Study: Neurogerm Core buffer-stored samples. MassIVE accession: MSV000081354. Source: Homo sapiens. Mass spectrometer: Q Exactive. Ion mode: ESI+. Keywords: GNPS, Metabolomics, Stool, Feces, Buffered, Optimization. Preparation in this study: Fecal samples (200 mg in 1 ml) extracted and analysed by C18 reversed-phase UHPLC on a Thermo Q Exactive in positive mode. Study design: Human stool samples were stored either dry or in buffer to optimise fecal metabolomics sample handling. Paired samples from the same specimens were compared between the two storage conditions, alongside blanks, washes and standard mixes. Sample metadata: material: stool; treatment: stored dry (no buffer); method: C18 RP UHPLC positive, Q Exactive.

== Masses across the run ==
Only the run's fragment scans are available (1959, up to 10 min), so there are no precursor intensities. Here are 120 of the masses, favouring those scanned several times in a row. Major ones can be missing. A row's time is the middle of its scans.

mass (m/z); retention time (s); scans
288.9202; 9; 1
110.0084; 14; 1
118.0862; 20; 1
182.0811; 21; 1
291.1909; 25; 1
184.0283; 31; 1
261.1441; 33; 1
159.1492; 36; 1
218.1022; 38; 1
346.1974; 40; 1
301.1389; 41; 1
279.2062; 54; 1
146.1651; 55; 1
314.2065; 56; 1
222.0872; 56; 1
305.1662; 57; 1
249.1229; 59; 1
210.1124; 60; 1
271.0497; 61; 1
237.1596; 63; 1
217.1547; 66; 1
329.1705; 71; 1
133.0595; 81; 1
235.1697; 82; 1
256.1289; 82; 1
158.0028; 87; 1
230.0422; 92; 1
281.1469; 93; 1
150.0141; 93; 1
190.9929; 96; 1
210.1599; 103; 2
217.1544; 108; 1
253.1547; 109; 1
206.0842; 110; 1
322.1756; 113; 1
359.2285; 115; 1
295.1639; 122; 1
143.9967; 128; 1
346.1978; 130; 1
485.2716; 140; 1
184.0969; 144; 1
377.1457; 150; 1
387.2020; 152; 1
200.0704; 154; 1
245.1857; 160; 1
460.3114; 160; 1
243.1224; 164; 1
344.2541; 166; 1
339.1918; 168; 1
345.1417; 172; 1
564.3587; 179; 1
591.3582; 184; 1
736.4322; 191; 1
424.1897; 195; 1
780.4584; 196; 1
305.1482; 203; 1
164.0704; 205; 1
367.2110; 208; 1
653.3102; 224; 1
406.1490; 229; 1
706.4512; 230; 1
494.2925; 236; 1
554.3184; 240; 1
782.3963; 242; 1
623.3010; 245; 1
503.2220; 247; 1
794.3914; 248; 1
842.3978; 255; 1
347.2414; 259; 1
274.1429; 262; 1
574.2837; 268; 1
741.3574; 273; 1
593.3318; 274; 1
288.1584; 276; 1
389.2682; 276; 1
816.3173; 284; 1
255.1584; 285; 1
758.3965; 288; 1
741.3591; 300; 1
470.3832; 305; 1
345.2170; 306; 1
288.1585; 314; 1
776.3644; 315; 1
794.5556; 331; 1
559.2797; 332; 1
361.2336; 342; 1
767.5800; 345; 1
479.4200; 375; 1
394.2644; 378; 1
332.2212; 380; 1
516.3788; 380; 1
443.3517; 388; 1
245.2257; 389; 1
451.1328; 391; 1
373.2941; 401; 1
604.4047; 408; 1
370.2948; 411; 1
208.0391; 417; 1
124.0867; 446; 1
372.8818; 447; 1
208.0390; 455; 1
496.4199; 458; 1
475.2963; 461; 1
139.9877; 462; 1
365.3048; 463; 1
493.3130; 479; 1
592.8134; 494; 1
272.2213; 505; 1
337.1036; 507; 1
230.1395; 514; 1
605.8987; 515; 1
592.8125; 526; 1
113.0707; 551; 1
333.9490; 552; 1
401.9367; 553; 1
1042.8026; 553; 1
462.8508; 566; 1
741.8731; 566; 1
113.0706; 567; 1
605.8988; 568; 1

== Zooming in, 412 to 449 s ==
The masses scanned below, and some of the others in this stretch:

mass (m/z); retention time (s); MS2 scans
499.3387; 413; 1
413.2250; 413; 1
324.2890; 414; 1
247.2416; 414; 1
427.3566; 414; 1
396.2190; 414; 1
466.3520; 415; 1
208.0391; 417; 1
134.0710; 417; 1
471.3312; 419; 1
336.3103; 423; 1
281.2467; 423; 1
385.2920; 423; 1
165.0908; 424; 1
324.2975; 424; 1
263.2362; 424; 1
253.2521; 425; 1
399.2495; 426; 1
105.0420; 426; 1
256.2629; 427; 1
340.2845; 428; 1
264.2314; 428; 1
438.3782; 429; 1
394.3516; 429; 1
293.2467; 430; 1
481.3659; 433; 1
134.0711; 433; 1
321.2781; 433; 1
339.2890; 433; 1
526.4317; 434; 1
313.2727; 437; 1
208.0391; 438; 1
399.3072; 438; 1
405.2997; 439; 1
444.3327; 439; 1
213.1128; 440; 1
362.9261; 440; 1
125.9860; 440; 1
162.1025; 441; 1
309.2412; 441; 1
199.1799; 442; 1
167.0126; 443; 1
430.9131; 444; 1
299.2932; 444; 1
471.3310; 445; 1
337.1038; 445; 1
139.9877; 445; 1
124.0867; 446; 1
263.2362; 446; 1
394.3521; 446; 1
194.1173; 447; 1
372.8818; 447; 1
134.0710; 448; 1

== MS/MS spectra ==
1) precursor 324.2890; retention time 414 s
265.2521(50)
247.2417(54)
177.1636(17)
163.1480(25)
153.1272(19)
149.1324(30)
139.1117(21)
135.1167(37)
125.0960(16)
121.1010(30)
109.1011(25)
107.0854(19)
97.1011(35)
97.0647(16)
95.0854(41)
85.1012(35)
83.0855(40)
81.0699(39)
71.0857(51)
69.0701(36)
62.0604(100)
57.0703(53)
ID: [M+H]+ of NAE 18:2, C20H37NO2 (rule-based lipid annotation).
Annotated peaks: m/z 265.2521 C18H33O+; m/z 247.2417 C18H31+; m/z 177.1636 C13H21+; m/z 163.1480 C12H19+; m/z 153.1272 C10H17O+; m/z 149.1324 C11H17+; m/z 139.1117 C9H15O+; m/z 135.1167 C10H15+; m/z 125.0960 C8H13O+; m/z 121.1010 C9H13+; m/z 109.1011 C8H13+; m/z 107.0854 C8H11+; m/z 97.1011 C7H13+; m/z 97.0647 C6H9O+; m/z 95.0854 C7H11+; m/z 85.1012 C6H13+; m/z 83.0855 C6H11+; m/z 81.0699 C6H9+; m/z 71.0857 C5H11+; m/z 69.0701 C5H9+; m/z 62.0604 C2H8NO+; m/z 57.0703 C4H9+

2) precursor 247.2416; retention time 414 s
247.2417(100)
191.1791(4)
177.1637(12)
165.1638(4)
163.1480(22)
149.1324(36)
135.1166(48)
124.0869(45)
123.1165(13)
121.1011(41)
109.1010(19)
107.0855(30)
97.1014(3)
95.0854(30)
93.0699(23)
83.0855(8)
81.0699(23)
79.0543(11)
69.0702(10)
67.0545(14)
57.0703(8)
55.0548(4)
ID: Composition C18H31+; not identified further. (p = 1.00).
Annotated peaks: m/z 247.2417 C18H31+ precursor; m/z 191.1791 C14H23+; m/z 177.1637 C13H21+; m/z 165.1638 C12H21+; m/z 163.1480 C12H19+; m/z 149.1324 C11H17+; m/z 135.1166 C10H15+; m/z 123.1165 C9H15+; m/z 121.1011 C9H13+; m/z 109.1010 C8H13+; m/z 107.0855 C8H11+; m/z 97.1014 C7H13+; m/z 95.0854 C7H11+; m/z 93.0699 C7H9+; m/z 83.0855 C6H11+; m/z 81.0699 C6H9+; m/z 79.0543 C6H7+; m/z 69.0702 C5H9+; m/z 67.0545 C5H7+; m/z 57.0703 C4H9+; m/z 55.0548 C4H7+

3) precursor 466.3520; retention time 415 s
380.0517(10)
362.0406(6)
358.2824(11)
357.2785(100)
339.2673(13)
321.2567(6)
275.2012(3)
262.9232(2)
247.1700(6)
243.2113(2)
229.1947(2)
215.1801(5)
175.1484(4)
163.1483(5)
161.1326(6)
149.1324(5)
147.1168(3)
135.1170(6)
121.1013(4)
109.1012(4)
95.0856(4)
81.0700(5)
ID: Ion C27H48NO5+, likely [M+NH4]+ of C27H44O5; structure open. (p = 0.92). Class: Steroids and steroid derivatives.
Annotated peaks: m/z 357.2785 C24H37O2+; m/z 339.2673 C24H35O+; m/z 321.2567 C24H33+; m/z 247.1700 C16H23O2+; m/z 215.1801 C16H23+; m/z 175.1484 C13H19+; m/z 163.1483 C12H19+; m/z 161.1326 C12H17+; m/z 149.1324 C11H17+; m/z 135.1170 C10H15+; m/z 121.1013 C9H13+; m/z 95.0856 C7H11+; m/z 81.0700 C6H9+

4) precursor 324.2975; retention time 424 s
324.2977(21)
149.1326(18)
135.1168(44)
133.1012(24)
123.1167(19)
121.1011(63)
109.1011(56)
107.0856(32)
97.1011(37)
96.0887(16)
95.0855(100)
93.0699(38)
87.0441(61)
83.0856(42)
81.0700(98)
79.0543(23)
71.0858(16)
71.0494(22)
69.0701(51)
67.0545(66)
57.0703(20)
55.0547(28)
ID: Tentative composition C21H39O2+. The selected precursor is its M+1 isotope peak. (p = 0.73)

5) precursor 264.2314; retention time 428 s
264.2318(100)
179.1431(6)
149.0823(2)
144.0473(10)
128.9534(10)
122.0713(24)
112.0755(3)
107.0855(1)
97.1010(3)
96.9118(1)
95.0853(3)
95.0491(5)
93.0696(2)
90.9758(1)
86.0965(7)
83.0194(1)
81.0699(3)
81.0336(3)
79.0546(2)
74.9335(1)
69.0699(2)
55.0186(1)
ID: Small ions: 107.0855 C8H11+, 97.1010 C7H13+, 95.0853 C7H11+, 95.0491 C6H7O+, 93.0696 C7H9+, 86.0965 C5H12N+, 81.0699 C6H9+, 81.0336 C5H5O+, 79.0546 C6H7+, 69.0699 C5H9+, 55.0186 C3H3O+. Often a marker: 86.0965 (leucine or isoleucine immonium); isomers are possible.

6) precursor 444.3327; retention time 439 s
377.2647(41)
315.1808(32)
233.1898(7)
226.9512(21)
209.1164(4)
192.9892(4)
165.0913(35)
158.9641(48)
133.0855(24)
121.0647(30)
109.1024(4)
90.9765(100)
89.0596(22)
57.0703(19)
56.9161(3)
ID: Composition C24H46NO6+; not identified further. Some main peaks are unassigned, so the spectrum may be mixed.

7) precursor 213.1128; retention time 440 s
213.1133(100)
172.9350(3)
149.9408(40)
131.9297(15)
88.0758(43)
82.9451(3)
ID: Likely inorganic or metal-containing ion. (p = 0.80)

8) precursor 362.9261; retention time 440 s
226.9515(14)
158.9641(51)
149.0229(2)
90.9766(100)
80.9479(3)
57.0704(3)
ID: Likely salt cluster ion. (p = 0.94)

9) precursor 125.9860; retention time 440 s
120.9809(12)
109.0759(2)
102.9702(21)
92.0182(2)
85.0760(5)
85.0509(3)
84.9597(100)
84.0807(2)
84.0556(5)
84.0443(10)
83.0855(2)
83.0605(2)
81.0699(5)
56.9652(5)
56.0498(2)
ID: Reads as calcium adduct ion (CaC3H4NO2+). (p = 0.65)

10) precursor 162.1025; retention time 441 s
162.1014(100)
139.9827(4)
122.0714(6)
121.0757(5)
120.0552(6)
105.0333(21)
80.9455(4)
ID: Tentative composition C9H12N3+.

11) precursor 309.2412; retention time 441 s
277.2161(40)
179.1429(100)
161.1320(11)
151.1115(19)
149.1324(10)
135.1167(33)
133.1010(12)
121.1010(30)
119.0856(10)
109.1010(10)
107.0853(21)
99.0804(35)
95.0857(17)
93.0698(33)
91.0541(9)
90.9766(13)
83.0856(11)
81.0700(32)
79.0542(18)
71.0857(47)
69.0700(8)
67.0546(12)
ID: A weak lead: FA 18:3;O methyl ester, C19H32O3, [M+H]+. (p = 0.65).
Annotated peaks: m/z 277.2161 C18H29O2+; m/z 179.1429 C12H19O+; m/z 161.1320 C12H17+; m/z 151.1115 C10H15O+; m/z 149.1324 C11H17+; m/z 135.1167 C10H15+; m/z 133.1010 C10H13+; m/z 121.1010 C9H13+; m/z 119.0856 C9H11+; m/z 109.1010 C8H13+; m/z 107.0853 C8H11+; m/z 99.0804 C6H11O+; m/z 95.0857 C7H11+; m/z 93.0698 C7H9+; m/z 91.0541 C7H7+; m/z 83.0856 C6H11+; m/z 81.0700 C6H9+; m/z 79.0542 C6H7+; m/z 71.0857 C5H11+; m/z 69.0700 C5H9+; m/z 67.0546 C5H7+

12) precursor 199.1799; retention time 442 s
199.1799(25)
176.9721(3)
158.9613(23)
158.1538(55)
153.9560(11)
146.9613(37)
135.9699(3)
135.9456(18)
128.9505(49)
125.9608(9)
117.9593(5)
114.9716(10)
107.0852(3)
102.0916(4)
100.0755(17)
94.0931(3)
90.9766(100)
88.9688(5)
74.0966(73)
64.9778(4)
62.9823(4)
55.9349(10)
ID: Tentative composition C11H23N2O+. Some main peaks are unassigned, so the spectrum may be mixed.

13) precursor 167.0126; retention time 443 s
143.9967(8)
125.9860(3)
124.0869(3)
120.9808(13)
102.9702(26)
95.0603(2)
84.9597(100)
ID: Likely inorganic or metal-containing ion. (p = 0.80)

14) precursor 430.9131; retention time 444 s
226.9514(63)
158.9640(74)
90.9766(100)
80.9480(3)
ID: Likely salt cluster ion. (p = 0.84)

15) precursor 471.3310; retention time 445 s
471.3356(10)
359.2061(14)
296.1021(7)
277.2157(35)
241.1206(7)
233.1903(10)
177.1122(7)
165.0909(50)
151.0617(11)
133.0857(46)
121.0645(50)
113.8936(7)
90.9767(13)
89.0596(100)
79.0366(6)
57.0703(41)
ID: [M+H]+ of C26H46O7; best candidate, uncertain: CC(C)(C)CC(C)(C)c1ccc(OCCOCCOCCOCCOCCOCCO)cc1. (p = 0.67). Class: Benzene and substituted derivatives.
Annotated peaks: m/z 471.3356 C26H47O7+ precursor; m/z 359.2061 C18H31O7+; m/z 277.2157 C18H29O2+; m/z 233.1903 C16H25O+; m/z 165.0909 C10H13O2+; m/z 121.0645 C8H9O+; m/z 57.0703 C4H9+
Possible structures for C26H46O7 [M+H]+ (probability): CC(C)(C)CC(C)(C)c1ccc(OCCOCCOCCOCCOCCOCCO)cc1: 0.67; other: 0.33

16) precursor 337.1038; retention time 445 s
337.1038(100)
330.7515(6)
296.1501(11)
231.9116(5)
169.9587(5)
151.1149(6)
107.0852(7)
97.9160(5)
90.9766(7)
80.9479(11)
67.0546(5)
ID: Tentative composition C18H18NaO5+. This scan alone may not settle the call.

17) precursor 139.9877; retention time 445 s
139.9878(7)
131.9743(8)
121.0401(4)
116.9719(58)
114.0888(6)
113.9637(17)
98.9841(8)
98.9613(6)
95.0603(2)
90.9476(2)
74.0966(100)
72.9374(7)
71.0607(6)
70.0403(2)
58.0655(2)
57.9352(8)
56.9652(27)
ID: Likely inorganic or metal-containing ion. (p = 0.80)

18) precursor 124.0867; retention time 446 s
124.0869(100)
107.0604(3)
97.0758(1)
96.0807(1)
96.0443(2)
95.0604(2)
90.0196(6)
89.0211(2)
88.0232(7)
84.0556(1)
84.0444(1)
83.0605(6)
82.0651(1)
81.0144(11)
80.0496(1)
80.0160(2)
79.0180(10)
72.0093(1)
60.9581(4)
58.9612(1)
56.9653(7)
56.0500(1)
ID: Tentative composition C6H10N3+.

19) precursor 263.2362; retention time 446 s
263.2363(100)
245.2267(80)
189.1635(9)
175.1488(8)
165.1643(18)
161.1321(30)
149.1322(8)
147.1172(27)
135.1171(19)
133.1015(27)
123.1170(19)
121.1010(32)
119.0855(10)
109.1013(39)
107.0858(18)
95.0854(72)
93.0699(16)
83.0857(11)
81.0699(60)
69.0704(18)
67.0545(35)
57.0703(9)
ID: Composition C18H31O+; not identified further. (p = 1.00). Class: Fatty Acyls.
Annotated peaks: m/z 263.2363 C18H31O+ precursor; m/z 245.2267 C18H29+; m/z 189.1635 C14H21+; m/z 175.1488 C13H19+; m/z 165.1643 C12H21+; m/z 161.1321 C12H17+; m/z 149.1322 C11H17+; m/z 147.1172 C11H15+; m/z 135.1171 C10H15+; m/z 133.1015 C10H13+; m/z 123.1170 C9H15+; m/z 121.1010 C9H13+; m/z 119.0855 C9H11+; m/z 109.1013 C8H13+; m/z 107.0858 C8H11+; m/z 95.0854 C7H11+; m/z 93.0699 C7H9+; m/z 83.0857 C6H11+; m/z 81.0699 C6H9+; m/z 69.0704 C5H9+; m/z 67.0545 C5H7+; m/z 57.0703 C4H9+

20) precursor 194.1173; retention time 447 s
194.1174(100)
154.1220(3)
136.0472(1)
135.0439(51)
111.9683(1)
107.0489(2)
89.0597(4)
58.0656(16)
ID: [M]+ of C11H16NO2; best candidate, uncertain: (4-carboxyphenyl)methyl-trimethylazanium, C[N+](C)(C)Cc1ccc(C(=O)O)cc1. (p = 0.58).
Annotated peaks: m/z 194.1174 C11H16NO2+ precursor; m/z 135.0439 C8H7O2+; m/z 107.0489 C7H7O+; m/z 58.0656 C3H8N+
Possible structures for C11H16NO2 [M]+ (probability): (4-carboxyphenyl)methyl-trimethylazanium, C[N+](C)(C)Cc1ccc(C(=O)O)cc1: 0.58; (3-carboxyphenyl)methyl-trimethylazanium, C[N+](C)(C)Cc1cccc(C(=O)O)c1: 0.06; other: 0.36

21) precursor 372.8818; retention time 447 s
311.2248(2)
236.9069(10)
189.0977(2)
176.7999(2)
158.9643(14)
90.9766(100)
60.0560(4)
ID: Likely inorganic or metal-containing ion. (p = 0.80)

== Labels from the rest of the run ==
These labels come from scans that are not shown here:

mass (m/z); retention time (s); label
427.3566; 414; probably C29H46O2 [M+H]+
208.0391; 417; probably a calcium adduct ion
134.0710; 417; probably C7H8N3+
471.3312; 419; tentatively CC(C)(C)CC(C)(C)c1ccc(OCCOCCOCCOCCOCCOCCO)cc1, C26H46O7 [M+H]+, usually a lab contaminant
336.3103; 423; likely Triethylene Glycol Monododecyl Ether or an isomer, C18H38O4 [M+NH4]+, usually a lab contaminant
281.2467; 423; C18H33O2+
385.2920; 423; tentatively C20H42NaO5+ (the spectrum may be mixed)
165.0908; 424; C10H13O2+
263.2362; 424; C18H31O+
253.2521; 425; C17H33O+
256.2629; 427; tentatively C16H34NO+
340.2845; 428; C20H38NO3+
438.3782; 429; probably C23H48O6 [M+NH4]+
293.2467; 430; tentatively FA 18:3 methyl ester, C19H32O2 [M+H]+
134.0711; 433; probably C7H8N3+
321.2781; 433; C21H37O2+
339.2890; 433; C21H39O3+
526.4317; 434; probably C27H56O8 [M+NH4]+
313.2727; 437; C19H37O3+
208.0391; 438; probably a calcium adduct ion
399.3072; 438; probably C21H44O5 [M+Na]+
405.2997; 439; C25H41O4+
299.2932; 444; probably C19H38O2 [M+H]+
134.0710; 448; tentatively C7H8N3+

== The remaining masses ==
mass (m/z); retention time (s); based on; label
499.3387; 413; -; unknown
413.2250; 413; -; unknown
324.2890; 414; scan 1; NAE 18:2, C20H37NO2 [M+H]+
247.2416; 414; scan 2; C18H31+
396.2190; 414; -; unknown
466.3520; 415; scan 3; probably C27H44O5 [M+NH4]+
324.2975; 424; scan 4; perhaps an isotope peak of C21H39O2+
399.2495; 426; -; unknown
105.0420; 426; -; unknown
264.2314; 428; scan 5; unknown
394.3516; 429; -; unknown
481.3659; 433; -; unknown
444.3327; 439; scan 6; probably C24H46NO6+ (the spectrum may be mixed)
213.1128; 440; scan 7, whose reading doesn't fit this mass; unknown
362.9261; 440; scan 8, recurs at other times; probably a salt cluster ion (perhaps background, or a peak's tail)
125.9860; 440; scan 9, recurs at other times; probably a calcium adduct ion (perhaps background, or a peak's tail)
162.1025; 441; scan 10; tentatively C9H12N3+
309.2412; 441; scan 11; tentatively FA 18:3;O methyl ester, C19H32O3 [M+H]+
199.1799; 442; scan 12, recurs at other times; tentatively C11H23N2O+ (the spectrum may be mixed) (perhaps background, or a peak's tail)
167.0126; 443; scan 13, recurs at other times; probably an inorganic or metal-containing ion (perhaps background, or a peak's tail)
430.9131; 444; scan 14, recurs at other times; probably a salt cluster ion (perhaps background, or a peak's tail)
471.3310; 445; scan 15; tentatively CC(C)(C)CC(C)(C)c1ccc(OCCOCCOCCOCCOCCOCCO)cc1, C26H46O7 [M+H]+, usually a lab contaminant
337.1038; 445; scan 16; tentatively C18H18NaO5+
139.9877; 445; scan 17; probably an inorganic or metal-containing ion
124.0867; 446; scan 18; tentatively C6H10N3+
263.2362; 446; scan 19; C18H31O+
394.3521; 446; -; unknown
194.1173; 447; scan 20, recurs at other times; tentatively (4-carboxyphenyl)methyl-trimethylazanium, C11H16NO2 [M]+, usually a lab contaminant (perhaps background, or a peak's tail)
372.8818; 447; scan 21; probably an inorganic or metal-containing ion